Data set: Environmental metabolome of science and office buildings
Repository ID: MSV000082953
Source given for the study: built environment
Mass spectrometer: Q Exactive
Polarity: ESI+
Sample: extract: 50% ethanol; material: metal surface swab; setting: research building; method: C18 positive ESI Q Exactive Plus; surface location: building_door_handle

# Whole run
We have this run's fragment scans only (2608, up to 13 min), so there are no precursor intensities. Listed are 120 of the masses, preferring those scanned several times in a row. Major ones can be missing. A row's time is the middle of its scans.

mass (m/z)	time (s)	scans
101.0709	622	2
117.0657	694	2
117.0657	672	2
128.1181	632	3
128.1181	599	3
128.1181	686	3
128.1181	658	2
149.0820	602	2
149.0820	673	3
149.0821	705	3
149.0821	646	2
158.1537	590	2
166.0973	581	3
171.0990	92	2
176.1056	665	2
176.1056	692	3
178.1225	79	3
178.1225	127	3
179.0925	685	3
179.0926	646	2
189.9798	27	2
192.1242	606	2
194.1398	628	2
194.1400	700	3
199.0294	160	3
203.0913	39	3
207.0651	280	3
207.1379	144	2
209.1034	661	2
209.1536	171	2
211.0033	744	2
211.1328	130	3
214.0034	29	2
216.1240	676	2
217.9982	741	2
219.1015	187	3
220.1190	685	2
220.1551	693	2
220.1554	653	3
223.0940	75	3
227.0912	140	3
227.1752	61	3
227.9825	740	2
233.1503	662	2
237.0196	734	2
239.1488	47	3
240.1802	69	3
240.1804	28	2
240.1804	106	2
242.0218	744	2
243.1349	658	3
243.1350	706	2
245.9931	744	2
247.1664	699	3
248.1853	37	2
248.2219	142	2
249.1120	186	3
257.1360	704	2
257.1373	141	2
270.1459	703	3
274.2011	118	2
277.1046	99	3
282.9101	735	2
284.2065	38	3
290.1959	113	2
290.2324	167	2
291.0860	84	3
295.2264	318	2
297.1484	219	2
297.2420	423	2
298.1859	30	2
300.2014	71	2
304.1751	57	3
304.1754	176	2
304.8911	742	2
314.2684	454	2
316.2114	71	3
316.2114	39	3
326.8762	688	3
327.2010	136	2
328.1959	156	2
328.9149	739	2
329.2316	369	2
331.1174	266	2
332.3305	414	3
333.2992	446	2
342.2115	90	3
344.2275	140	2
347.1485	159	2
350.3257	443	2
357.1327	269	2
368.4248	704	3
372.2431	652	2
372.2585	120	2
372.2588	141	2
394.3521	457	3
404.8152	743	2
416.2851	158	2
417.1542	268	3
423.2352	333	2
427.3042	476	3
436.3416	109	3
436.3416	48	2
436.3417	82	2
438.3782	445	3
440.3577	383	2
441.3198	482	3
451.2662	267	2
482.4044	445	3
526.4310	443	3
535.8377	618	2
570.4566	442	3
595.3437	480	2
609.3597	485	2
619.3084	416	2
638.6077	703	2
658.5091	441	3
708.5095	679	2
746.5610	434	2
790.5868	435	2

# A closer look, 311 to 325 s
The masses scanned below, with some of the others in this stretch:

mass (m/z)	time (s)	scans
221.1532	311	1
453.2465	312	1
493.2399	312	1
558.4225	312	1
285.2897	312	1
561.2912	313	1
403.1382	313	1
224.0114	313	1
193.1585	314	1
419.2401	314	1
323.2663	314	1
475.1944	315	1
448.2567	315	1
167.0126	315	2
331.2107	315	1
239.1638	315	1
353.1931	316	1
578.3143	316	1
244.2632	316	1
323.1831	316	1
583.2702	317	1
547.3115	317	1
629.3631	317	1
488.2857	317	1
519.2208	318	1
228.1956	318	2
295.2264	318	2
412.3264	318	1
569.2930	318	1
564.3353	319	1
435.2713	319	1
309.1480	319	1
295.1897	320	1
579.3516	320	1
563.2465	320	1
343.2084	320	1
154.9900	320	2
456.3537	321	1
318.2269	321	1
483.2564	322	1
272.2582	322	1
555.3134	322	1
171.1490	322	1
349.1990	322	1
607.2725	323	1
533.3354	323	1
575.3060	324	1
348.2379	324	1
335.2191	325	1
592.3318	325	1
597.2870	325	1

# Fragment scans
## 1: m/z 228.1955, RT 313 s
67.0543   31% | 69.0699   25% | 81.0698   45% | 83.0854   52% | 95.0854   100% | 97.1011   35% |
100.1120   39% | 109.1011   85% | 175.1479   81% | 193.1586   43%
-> Composition C13H26NO2+; not identified further. (p = 1.00). Likely class: Fatty Acyls.
Assigned peaks:
m/z 67.0543 C5H7+ loss of C8H19NO2
m/z 69.0699 C5H9+ loss of C8H17NO2
m/z 81.0698 C6H9+ loss of C7H17NO2
m/z 83.0854 C6H11+ loss of C7H15NO2
m/z 95.0854 C7H11+ loss of C6H15NO2
m/z 97.1011 C7H13+ loss of C6H13NO2
m/z 100.1120 C6H14N+ loss of C7H12O2
m/z 109.1011 C8H13+ loss of C5H13NO2
m/z 175.1479 C13H19+ loss of 2 H2O + NH3
m/z 193.1586 C13H21O+ loss of H2O + NH3

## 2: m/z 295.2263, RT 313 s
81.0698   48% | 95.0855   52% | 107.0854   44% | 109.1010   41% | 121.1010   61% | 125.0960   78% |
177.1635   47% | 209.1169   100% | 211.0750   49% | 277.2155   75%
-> Ion C18H31O3+, likely [M+H]+ of C18H30O3; structure open. (p = 0.95).
Assigned peaks:
m/z 81.0698 C6H9+
m/z 95.0855 C7H11+
m/z 107.0854 C8H11+ loss of C10H20O3
m/z 109.1010 C8H13+ loss of C10H18O3
m/z 121.1010 C9H13+ loss of C9H18O3
m/z 125.0960 C8H13O+ loss of C10H18O2
m/z 177.1635 C13H21+ loss of C5H10O3
m/z 209.1169 C12H17O3+ loss of C6H14
m/z 277.2155 C18H29O2+ loss of H2O

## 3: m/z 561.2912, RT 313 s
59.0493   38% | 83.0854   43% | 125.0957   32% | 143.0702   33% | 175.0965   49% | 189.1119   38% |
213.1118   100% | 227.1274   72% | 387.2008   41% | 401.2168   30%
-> Best ion formula, uncertain: C27H45O12+.
Assigned peaks:
m/z 59.0493 C3H7O+
m/z 83.0854 C6H11+
m/z 125.0957 C8H13O+
m/z 143.0702 C7H11O3+
m/z 175.0965 C8H15O4+
m/z 189.1119 C9H17O4+
m/z 213.1118 C11H17O4+
m/z 227.1274 C12H19O4+
m/z 387.2008 C19H31O8+ loss of C8H14O4
m/z 401.2168 C20H33O8+ loss of C7H12O4

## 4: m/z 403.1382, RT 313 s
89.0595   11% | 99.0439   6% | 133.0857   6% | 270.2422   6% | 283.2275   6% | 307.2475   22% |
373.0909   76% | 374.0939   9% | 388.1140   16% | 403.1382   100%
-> Ion C21H23O8+, likely [M+H]+ of C21H22O8; structure open. (p = 1.00).
Assigned peaks:
m/z 89.0595 C4H9O2+
m/z 99.0439 C5H7O2+
m/z 133.0857 C6H13O3+
m/z 373.0909 C19H17O8+ loss of C2H6
m/z 388.1140 C20H20O8+•
m/z 403.1382 C21H23O8+ precursor
Chance of each structure for C21H22O8 [M+H]+:
Nobiletin, COc1ccc(-c2cc(=O)c3c(OC)c(OC)c(OC)c(OC)c3o2)cc1OC, p=0.27
COc1ccc(OC)c(-c2cc(=O)c3c(OC)c(OC)c(OC)c(OC)c3o2)c1, p=0.10
Hexamethylquercetagetin, COc1ccc(-c2oc3cc(OC)c(OC)c(OC)c3c(=O)c2OC)cc1OC, p=0.08
3-Methoxytangeretin, COc1ccc(-c2oc3c(OC)c(OC)c(OC)c(OC)c3c(=O)c2OC)cc1, p=0.04
3,5,6,7,8-pentamethoxy-2-(2-methoxyphenyl)-4H-chromen-4-one, COc1ccccc1-c1oc2c(OC)c(OC)c(OC)c(OC)c2c(=O)c1OC, p=0.04
not listed, p=0.47

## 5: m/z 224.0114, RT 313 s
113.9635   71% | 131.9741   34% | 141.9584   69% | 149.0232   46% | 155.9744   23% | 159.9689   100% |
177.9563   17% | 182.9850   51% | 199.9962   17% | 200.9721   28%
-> Probably not a sample metabolite as such: iron adduct ion, FeC7H10N3O2+. (p = 0.90)

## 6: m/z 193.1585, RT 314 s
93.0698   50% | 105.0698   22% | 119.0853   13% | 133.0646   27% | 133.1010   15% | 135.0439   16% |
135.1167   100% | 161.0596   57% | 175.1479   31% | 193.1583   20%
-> Composition C13H21O+; not identified further. May be an in-source fragment. (p = 1.00).
Assigned peaks:
m/z 93.0698 C7H9+ loss of C6H12O
m/z 105.0698 C8H9+ loss of C5H12O
m/z 119.0853 C9H11+ loss of C4H10O
m/z 133.1010 C10H13+ loss of C3H8O
m/z 135.1167 C10H15+ loss of C3H6O
m/z 175.1479 C13H19+ loss of H2O
m/z 193.1583 C13H21O+ precursor

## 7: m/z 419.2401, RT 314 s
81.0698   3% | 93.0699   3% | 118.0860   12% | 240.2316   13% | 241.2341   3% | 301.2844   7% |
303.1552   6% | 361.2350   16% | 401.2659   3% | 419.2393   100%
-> Ion C22H36NaO6+, likely [M+Na]+ of C22H36O6; structure open. This scan alone may not settle the call. (p = 0.75).
Assigned peaks:
m/z 81.0698 C6H9+
m/z 93.0699 C7H9+
m/z 303.1552 C16H24NaO4+ loss of C6H12O2
m/z 361.2350 C20H34NaO4+ loss of C2H2O2
m/z 419.2393 C22H36NaO6+ precursor

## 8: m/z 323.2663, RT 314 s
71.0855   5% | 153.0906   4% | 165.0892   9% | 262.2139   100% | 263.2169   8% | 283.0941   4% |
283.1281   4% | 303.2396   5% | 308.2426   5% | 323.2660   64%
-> [M+Na]+ of C17H36N2O2; probably lauramidopropyl dimethylamine oxide, CCCCCCCCCCCC(=O)NCCC[N+](C)(C)[O-] or a near isomer. (p = 0.71). Likely class: Fatty Acyls. This ion alone may not settle the call.
Assigned peaks:
m/z 71.0855 C5H11+
m/z 165.0892 C8H14NaO2+ loss of C9H22N2
m/z 262.2139 C15H29NNaO+ loss of C2H7NO
m/z 323.2660 C17H36N2NaO2+ precursor

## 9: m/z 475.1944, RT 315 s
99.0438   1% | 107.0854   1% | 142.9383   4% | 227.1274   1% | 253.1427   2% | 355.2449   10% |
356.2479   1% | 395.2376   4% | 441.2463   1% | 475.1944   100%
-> Mass differences fit SO3 to 395.2376. Fragments with one fitting formula: 107.0854 C8H11+, 99.0438 C5H7O2+.

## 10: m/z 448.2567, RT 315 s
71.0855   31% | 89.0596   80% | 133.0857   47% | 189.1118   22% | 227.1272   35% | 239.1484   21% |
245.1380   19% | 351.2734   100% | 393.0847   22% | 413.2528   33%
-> Fragments with one fitting formula: 133.0857 C6H13O3+, 89.0596 C4H9O2+, 71.0855 C5H11+. Possible markers: 133.0857 (polyethylene glycol unit), 89.0596 (polyethylene glycol unit).

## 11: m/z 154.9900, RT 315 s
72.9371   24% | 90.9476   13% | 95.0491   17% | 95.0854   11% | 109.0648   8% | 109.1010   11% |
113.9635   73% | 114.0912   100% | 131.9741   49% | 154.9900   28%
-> Probably not a sample metabolite as such: iron adduct ion, FeC4H7N2O+. This scan alone may not settle the call. (p = 0.94)

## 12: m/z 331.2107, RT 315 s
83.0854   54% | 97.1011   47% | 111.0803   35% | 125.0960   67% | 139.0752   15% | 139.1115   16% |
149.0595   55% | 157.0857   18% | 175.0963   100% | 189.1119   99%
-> Ion C17H31O6+, likely [M+H]+ of C17H30O6; structure open. (p = 0.95).
Assigned peaks:
m/z 83.0854 C6H11+
m/z 97.1011 C7H13+
m/z 111.0803 C7H11O+
m/z 125.0960 C8H13O+
m/z 139.0752 C8H11O2+ loss of C9H20O4
m/z 139.1115 C9H15O+ loss of C8H16O5
m/z 149.0595 C9H9O2+
m/z 157.0857 C8H13O3+ loss of C9H18O3
m/z 175.0963 C8H15O4+ loss of C9H16O2
m/z 189.1119 C9H17O4+ loss of C8H14O2

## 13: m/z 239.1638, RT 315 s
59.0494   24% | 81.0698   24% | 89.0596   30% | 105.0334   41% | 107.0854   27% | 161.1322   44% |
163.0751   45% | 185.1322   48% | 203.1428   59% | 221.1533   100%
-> Composition C14H23O3+; not identified further. (p = 1.00).
Assigned peaks:
m/z 59.0494 C3H7O+ loss of C11H16O2
m/z 81.0698 C6H9+ loss of C8H14O3
m/z 105.0334 C7H5O+
m/z 107.0854 C8H11+ loss of C6H12O3
m/z 161.1322 C12H17+ loss of C2H6O3
m/z 185.1322 C14H17+ loss of 3 H2O
m/z 203.1428 C14H19O+ loss of 2 H2O
m/z 221.1533 C14H21O2+ loss of H2O

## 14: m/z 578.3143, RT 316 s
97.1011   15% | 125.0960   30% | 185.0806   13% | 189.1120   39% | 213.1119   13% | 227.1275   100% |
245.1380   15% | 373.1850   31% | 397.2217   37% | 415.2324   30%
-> Best ion formula, uncertain: C27H48NO12+.
Assigned peaks:
m/z 97.1011 C7H13+
m/z 125.0960 C8H13O+
m/z 185.0806 C9H13O4+
m/z 189.1120 C9H17O4+
m/z 213.1119 C11H17O4+
m/z 227.1275 C12H19O4+
m/z 245.1380 C12H21O5+
m/z 373.1850 C18H29O8+
m/z 397.2217 C21H33O7+ loss of C6H15NO5
m/z 415.2324 C21H35O8+ loss of C6H13NO4

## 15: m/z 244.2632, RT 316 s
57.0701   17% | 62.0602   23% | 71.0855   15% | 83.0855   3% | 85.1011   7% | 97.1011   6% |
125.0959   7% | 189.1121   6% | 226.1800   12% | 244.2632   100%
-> Ion C15H34NO+, likely [M+H]+ of C15H33NO; structure open. (p = 0.98).
Assigned peaks:
m/z 57.0701 C4H9+ loss of C11H25NO
m/z 62.0602 C2H8NO+ loss of C13H26
m/z 71.0855 C5H11+ loss of C10H23NO
m/z 83.0855 C6H11+
m/z 85.1011 C6H13+ loss of C9H21NO
m/z 97.1011 C7H13+
m/z 244.2632 C15H34NO+ precursor
Chance of each structure for C15H33NO [M+H]+:
2-(tridecan-2-ylamino)ethanol, CCCCCCCCCCCC(C)NCCO, p=0.23
not listed, p=0.77

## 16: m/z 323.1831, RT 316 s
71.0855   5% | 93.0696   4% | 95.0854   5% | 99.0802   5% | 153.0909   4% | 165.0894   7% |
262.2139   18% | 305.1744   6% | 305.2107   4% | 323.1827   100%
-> Ion C16H28NaO5+, likely [M+Na]+ of C16H28O5; structure open. This scan alone may not settle the call. (p = 0.71).
Assigned peaks:
m/z 71.0855 C5H11+
m/z 93.0696 C7H9+
m/z 95.0854 C7H11+
m/z 99.0802 C6H11O+
m/z 153.0909 C9H13O2+ loss of C7H15NaO3
m/z 165.0894 C8H14NaO2+ loss of C8H14O3
m/z 323.1827 C16H28NaO5+ precursor

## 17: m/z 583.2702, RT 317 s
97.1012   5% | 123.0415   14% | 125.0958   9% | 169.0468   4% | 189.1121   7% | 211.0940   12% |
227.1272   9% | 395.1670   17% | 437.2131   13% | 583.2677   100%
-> Mass differences fit C6H10O4 to 437.2131. Fragments with one fitting formula: 125.0958 C8H13O+, 97.1012 C7H13+.

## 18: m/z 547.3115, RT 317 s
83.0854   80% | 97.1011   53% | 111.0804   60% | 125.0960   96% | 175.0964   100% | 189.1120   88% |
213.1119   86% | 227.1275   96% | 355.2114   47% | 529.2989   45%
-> Best ion formula, uncertain: C27H47O11+.
Assigned peaks:
m/z 83.0854 C6H11+
m/z 97.1011 C7H13+
m/z 111.0804 C7H11O+
m/z 125.0960 C8H13O+
m/z 175.0964 C8H15O4+
m/z 189.1120 C9H17O4+
m/z 213.1119 C11H17O4+
m/z 227.1275 C12H19O4+
m/z 355.2114 C19H31O6+ loss of C8H16O5
m/z 529.2989 C27H45O10+ loss of H2O

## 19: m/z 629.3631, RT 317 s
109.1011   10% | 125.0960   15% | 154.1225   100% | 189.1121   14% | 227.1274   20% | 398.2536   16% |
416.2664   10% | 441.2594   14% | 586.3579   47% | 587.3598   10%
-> Ion C31H53N2O11+, likely [M+H]+ of C31H52N2O11; structure open. (p = 0.81).
Assigned peaks:
m/z 109.1011 C8H13+
m/z 125.0960 C8H13O+
m/z 154.1225 C9H16NO+
m/z 189.1121 C9H17O4+
m/z 227.1274 C12H19O4+
m/z 398.2536 C21H36NO6+
m/z 441.2594 C22H37N2O7+ loss of C9H16O4
m/z 586.3579 C30H52NO10+ loss of HNCO

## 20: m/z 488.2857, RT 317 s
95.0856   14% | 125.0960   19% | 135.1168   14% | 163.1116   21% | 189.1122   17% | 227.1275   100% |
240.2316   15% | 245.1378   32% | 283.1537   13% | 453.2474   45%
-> Best ion formula, uncertain: C24H42NO9+. This ion alone may not settle the call. (p = 0.70).
Assigned peaks:
m/z 95.0856 C7H11+
m/z 125.0960 C8H13O+
m/z 135.1168 C10H15+
m/z 163.1116 C11H15O+
m/z 189.1122 C9H17O4+
m/z 227.1275 C12H19O4+
m/z 240.2316 C15H30NO+
m/z 245.1378 C12H21O5+
m/z 283.1537 C15H23O5+
m/z 453.2474 C24H37O8+ loss of H2O + NH3

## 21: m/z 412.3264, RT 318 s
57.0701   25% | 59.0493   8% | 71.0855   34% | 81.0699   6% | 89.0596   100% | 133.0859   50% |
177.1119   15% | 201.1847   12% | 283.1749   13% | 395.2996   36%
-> Ion C20H46NO7+, likely [M+NH4]+ of C20H42O7; structure open. (p = 0.99). Likely class: Organooxygen compounds.
Assigned peaks:
m/z 57.0701 C4H9+
m/z 59.0493 C3H7O+
m/z 71.0855 C5H11+
m/z 81.0699 C6H9+
m/z 89.0596 C4H9O2+
m/z 133.0859 C6H13O3+
m/z 177.1119 C8H17O4+
m/z 201.1847 C12H25O2+
m/z 283.1749 C12H27O7+ loss of C8H19N
m/z 395.2996 C20H43O7+ loss of NH3
Chance of each structure for C20H42O7 [M+NH4]+:
CCCCCCCCOCCOCCOCCOCCOCCOCCO, p=0.38
not listed, p=0.62

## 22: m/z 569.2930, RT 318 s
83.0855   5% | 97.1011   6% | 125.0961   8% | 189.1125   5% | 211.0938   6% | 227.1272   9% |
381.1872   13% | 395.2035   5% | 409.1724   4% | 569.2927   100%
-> Best ion formula, uncertain: C27H46NaO11+. (p = 0.64).
Assigned peaks:
m/z 83.0855 C6H11+
m/z 97.1011 C7H13+
m/z 125.0961 C8H13O+
m/z 189.1125 C9H17O4+
m/z 211.0938 C9H16NaO4+
m/z 227.1272 C12H19O4+
m/z 381.1872 C18H30NaO7+ loss of C9H16O4
m/z 395.2035 C19H32NaO7+ loss of C8H14O4
m/z 569.2927 C27H46NaO11+ precursor

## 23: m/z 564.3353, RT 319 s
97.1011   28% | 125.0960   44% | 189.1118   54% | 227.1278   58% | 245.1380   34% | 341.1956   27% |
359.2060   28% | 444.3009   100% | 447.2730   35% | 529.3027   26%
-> Ion C27H50NO11+, likely [M+NH4]+ of C27H46O11; structure open. This scan alone may not settle the call. (p = 0.90).
Assigned peaks:
m/z 97.1011 C7H13+
m/z 125.0960 C8H13O+
m/z 189.1118 C9H17O4+
m/z 227.1278 C12H19O4+
m/z 245.1380 C12H21O5+
m/z 341.1956 C18H29O6+
m/z 359.2060 C18H31O7+
m/z 447.2730 C26H39O6+

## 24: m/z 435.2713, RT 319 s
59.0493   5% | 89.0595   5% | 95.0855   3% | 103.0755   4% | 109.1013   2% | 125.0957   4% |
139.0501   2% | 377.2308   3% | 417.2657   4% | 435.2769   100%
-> Fragments with one fitting formula: 139.0501 C6H7N2O2+, 125.0957 C8H13O+, 109.1013 C8H13+, 103.0755 C5H11O2+, 95.0855 C7H11+, 89.0595 C4H9O2+, 59.0493 C3H7O+. Possible markers: 89.0595 (polyethylene glycol unit).

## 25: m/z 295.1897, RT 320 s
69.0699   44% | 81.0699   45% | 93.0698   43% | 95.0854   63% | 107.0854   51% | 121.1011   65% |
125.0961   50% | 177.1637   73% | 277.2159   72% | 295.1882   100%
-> Appears at about the same time as scan 12, and together they fit one molecule, C17H30O6, as [M+H]+ there and [M+H-2H2O]+ here. So this ion is probably C17H27O4+.
Assigned peaks:
m/z 69.0699 C5H9+
m/z 81.0699 C6H9+
m/z 93.0698 C7H9+
m/z 95.0854 C7H11+
m/z 107.0854 C8H11+ loss of C9H16O4
m/z 121.1011 C9H13+ loss of C8H14O4
m/z 125.0961 C8H13O+ loss of C9H14O3
m/z 177.1637 C13H21+ loss of C4H6O4
m/z 295.1882 C17H27O4+ precursor

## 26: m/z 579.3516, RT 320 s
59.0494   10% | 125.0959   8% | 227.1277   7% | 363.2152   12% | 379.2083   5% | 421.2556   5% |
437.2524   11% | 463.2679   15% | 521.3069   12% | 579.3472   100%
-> Fragments with one fitting formula: 125.0959 C8H13O+, 59.0494 C3H7O+.

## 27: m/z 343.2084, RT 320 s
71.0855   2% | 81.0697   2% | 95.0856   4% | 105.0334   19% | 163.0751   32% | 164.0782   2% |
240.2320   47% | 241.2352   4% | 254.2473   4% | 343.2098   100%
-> Best ion formula, uncertain: C16H32NaO6+. This ion alone may not settle the call. (p = 0.59).
Assigned peaks:
m/z 71.0855 C5H11+
m/z 81.0697 C6H9+
m/z 95.0856 C7H11+
m/z 105.0334 C7H5O+
m/z 163.0751 C10H11O2+
m/z 343.2098 C16H32NaO6+ precursor

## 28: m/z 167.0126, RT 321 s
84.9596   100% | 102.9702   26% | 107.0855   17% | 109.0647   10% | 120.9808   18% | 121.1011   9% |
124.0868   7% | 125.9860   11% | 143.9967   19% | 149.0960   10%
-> Likely inorganic or metal-containing ion. (p = 0.80)

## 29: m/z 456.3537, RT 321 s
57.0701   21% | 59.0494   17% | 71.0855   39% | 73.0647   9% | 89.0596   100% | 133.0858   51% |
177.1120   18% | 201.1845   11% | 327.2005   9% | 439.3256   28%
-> Ion C22H50NO8+, likely [M+NH4]+ of C22H46O8; structure open. (p = 0.98).
Assigned peaks:
m/z 57.0701 C4H9+
m/z 59.0494 C3H7O+
m/z 71.0855 C5H11+
m/z 73.0647 C4H9O+
m/z 89.0596 C4H9O2+
m/z 133.0858 C6H13O3+
m/z 177.1120 C8H17O4+
m/z 201.1845 C12H25O2+
m/z 327.2005 C14H31O8+ loss of C8H19N
m/z 439.3256 C22H47O8+ loss of NH3
Chance of each structure for C22H46O8 [M+NH4]+:
CCCCCCCCOCCOCCOCCOCCOCCOCCOCCO, p=0.37
CCCCC(CC)COCCOCCOCCOCCOCCOCCOCCO, p=0.06
not listed, p=0.57

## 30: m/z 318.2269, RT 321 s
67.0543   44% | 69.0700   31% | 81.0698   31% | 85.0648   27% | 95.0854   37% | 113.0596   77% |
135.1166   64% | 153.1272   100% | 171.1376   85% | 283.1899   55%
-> Elutes with scan 16, and the two masses fit one molecule, C16H28O5, as [M+Na]+ there and [M+NH4]+ here. So this ion is probably C16H32NO5+.
Assigned peaks:
m/z 67.0543 C5H7+
m/z 69.0700 C5H9+
m/z 81.0698 C6H9+
m/z 85.0648 C5H9O+
m/z 95.0854 C7H11+
m/z 113.0596 C6H9O2+
m/z 135.1166 C10H15+
m/z 153.1272 C10H17O+ loss of C6H15NO4
m/z 171.1376 C10H19O2+ loss of C6H13NO3
m/z 283.1899 C16H27O4+ loss of H2O + NH3

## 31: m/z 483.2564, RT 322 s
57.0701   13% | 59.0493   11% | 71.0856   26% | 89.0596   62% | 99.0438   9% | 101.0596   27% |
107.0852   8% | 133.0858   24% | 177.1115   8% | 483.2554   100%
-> Ion C23H40NaO9+, likely [M+Na]+ of C23H40O9; structure open. This scan alone may not settle the call. (p = 0.74).
Assigned peaks:
m/z 57.0701 C4H9+
m/z 59.0493 C3H7O+
m/z 71.0856 C5H11+
m/z 89.0596 C4H9O2+
m/z 99.0438 C5H7O2+
m/z 101.0596 C5H9O2+
m/z 107.0852 C8H11+
m/z 133.0858 C6H13O3+
m/z 177.1115 C8H17O4+
m/z 483.2554 C23H40NaO9+ precursor

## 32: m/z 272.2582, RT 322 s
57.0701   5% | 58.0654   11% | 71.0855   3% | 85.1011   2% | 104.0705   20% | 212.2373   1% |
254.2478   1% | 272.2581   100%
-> [M+H]+ of C16H33NO2; probably 2-(Dodecyldimethylammonio)acetate, CCCCCCCCCCCC[N+](C)(C)CC(=O)[O-] or a near isomer. (p = 0.82). Likely class: Carboxylic acids and derivatives.
Assigned peaks:
m/z 57.0701 C4H9+
m/z 58.0654 C3H8N+
m/z 71.0855 C5H11+
m/z 85.1011 C6H13+ loss of C10H21NO2
m/z 104.0705 C4H10NO2+ loss of C12H24
m/z 272.2581 C16H34NO2+ precursor

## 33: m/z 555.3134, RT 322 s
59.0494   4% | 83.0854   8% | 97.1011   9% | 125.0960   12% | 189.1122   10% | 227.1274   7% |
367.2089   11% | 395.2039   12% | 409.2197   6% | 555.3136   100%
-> Best ion formula, uncertain: C27H48NaO10+.
Assigned peaks:
m/z 59.0494 C3H7O+
m/z 83.0854 C6H11+
m/z 97.1011 C7H13+
m/z 125.0960 C8H13O+
m/z 189.1122 C9H17O4+
m/z 227.1274 C12H19O4+
m/z 367.2089 C18H32NaO6+ loss of C9H16O4
m/z 395.2039 C19H32NaO7+ loss of C8H16O3
m/z 409.2197 C20H34NaO7+ loss of C7H14O3
m/z 555.3136 C27H48NaO10+ precursor

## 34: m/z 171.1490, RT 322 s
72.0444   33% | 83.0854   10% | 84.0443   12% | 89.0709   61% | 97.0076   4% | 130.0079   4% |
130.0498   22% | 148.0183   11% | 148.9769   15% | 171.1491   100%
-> Ion C9H19N2O+, likely [M+H]+ of C9H18N2O; structure open. (p = 0.90).
Assigned peaks:
m/z 72.0444 C3H6NO+ loss of C6H13N
m/z 83.0854 C6H11+ loss of C3H8N2O
m/z 84.0443 C4H6NO+ loss of C5H13N
m/z 89.0709 C3H9N2O+ loss of C6H10
m/z 171.1491 C9H19N2O+ precursor
Chance of each structure for C9H18N2O [M+H]+:
3-Cyclohexyl-1,1-dimethylurea, CN(C)C(=O)NC1CCCCC1, p=0.14
not listed, p=0.86

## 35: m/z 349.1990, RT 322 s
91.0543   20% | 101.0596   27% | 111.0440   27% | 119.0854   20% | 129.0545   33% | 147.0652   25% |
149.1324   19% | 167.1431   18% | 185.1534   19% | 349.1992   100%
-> Ion C18H30NaO5+, likely [M+Na]+ of C18H30O5; structure open. This scan alone may not settle the call. (p = 0.73).
Assigned peaks:
m/z 91.0543 C7H7+
m/z 101.0596 C5H9O2+
m/z 111.0440 C6H7O2+
m/z 119.0854 C9H11+
m/z 129.0545 C6H9O3+
m/z 147.0652 C6H11O4+
m/z 149.1324 C11H17+
m/z 167.1431 C11H19O+ loss of C7H11NaO4
m/z 185.1534 C11H21O2+ loss of C7H9NaO3
m/z 349.1992 C18H30NaO5+ precursor

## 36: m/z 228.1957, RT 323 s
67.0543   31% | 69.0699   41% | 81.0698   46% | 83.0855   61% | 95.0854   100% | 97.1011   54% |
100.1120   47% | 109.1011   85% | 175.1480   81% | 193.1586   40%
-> Composition C13H26NO2+; not identified further. (p = 1.00). Likely class: Fatty Acyls.
Assigned peaks:
m/z 67.0543 C5H7+ loss of C8H19NO2
m/z 69.0699 C5H9+ loss of C8H17NO2
m/z 81.0698 C6H9+ loss of C7H17NO2
m/z 83.0855 C6H11+ loss of C7H15NO2
m/z 95.0854 C7H11+ loss of C6H15NO2
m/z 97.1011 C7H13+ loss of C6H13NO2
m/z 100.1120 C6H14N+ loss of C7H12O2
m/z 109.1011 C8H13+ loss of C5H13NO2
m/z 175.1480 C13H19+ loss of 2 H2O + NH3
m/z 193.1586 C13H21O+ loss of H2O + NH3

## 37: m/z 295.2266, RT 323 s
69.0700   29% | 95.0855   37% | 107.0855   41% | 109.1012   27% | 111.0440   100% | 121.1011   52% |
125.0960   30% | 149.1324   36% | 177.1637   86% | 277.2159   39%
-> Composition C18H31O3+; not identified further. (p = 1.00).
Assigned peaks:
m/z 69.0700 C5H9+
m/z 95.0855 C7H11+
m/z 107.0855 C8H11+ loss of C10H20O3
m/z 109.1012 C8H13+ loss of C10H18O3
m/z 111.0440 C6H7O2+ loss of C12H24O
m/z 121.1011 C9H13+ loss of C9H18O3
m/z 125.0960 C8H13O+ loss of C10H18O2
m/z 149.1324 C11H17+ loss of C7H14O3
m/z 177.1637 C13H21+ loss of C5H10O3
m/z 277.2159 C18H29O2+ loss of H2O

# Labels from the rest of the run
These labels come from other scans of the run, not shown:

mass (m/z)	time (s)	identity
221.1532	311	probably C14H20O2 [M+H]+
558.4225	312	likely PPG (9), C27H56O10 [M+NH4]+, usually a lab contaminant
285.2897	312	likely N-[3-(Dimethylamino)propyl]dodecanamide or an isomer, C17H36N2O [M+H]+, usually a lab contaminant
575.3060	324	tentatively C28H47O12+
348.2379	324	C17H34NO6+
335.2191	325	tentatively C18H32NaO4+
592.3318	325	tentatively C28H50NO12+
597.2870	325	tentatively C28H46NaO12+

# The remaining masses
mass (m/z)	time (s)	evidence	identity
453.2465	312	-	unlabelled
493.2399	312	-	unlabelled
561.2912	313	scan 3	tentatively C27H45O12+
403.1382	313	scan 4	probably C21H22O8 [M+H]+
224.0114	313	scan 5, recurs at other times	probably an iron adduct ion (perhaps background, or a peak's tail)
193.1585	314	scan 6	C13H21O+
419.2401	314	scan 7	probably C22H36O6 [M+Na]+
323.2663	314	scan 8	likely lauramidopropyl dimethylamine oxide or an isomer, C17H36N2O2 [M+Na]+, usually a lab contaminant
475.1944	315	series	likely a PEG-type polymer or detergent, in a series 44.026 Da apart in neutral mass
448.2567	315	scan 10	unlabelled
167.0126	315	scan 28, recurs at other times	probably an inorganic or metal-containing ion (perhaps background, or a peak's tail)
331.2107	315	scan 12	probably C17H30O6 [M+H]+
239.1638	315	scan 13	C14H23O3+
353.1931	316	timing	probably [M+Na]+ of the molecule that gives 331.2107 (C17H30O6)
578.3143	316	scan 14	tentatively C27H48NO12+
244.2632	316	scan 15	probably C15H33NO [M+H]+
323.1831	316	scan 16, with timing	probably [M+Na]+ of the molecule that gives 318.2269 (C16H28O5)
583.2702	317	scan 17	unlabelled
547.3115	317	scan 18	tentatively C27H47O11+
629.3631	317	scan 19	probably C31H52N2O11 [M+H]+
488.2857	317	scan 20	tentatively C24H42NO9+
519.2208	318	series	likely a PEG-type polymer or detergent, in a series 44.026 Da apart in neutral mass
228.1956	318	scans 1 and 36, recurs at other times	C13H26NO2+ (perhaps background, or a peak's tail)
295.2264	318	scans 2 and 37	probably C18H30O3 [M+H]+
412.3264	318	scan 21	probably C20H42O7 [M+NH4]+
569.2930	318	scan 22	tentatively C27H46NaO11+
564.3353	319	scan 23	probably C27H46O11 [M+NH4]+
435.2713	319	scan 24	unlabelled
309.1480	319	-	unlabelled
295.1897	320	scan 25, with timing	probably [M+H-2H2O]+ of the molecule that gives 331.2107 (C17H30O6)
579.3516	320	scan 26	unlabelled
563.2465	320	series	likely a PEG-type polymer or detergent, in a series 44.026 Da apart in neutral mass
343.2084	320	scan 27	tentatively C16H32NaO6+
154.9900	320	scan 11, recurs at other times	probably an iron adduct ion (perhaps background, or a peak's tail)
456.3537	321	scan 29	probably C22H46O8 [M+NH4]+
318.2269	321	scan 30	probably C16H28O5 [M+NH4]+
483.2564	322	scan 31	probably C23H40O9 [M+Na]+
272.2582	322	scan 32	likely 2-(Dodecyldimethylammonio)acetate or an isomer, C16H33NO2 [M+H]+, usually a lab contaminant
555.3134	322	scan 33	tentatively C27H48NaO10+
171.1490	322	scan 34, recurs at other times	probably C9H18N2O [M+H]+ (perhaps background, or a peak's tail)
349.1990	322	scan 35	probably C18H30O5 [M+Na]+
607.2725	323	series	likely a PEG-type polymer or detergent, in a series 44.026 Da apart in neutral mass
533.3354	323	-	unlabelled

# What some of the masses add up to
- At 315 s, 3 masses probably come from one molecule, C17H30O6: 331.2107 [M+H]+, 353.1931 [M+Na]+ and 295.1897 [M+H-2H2O]+.
- At 321 s, 2 masses probably come from one molecule, C16H28O5: 318.2269 [M+NH4]+ and 323.1831 [M+Na]+.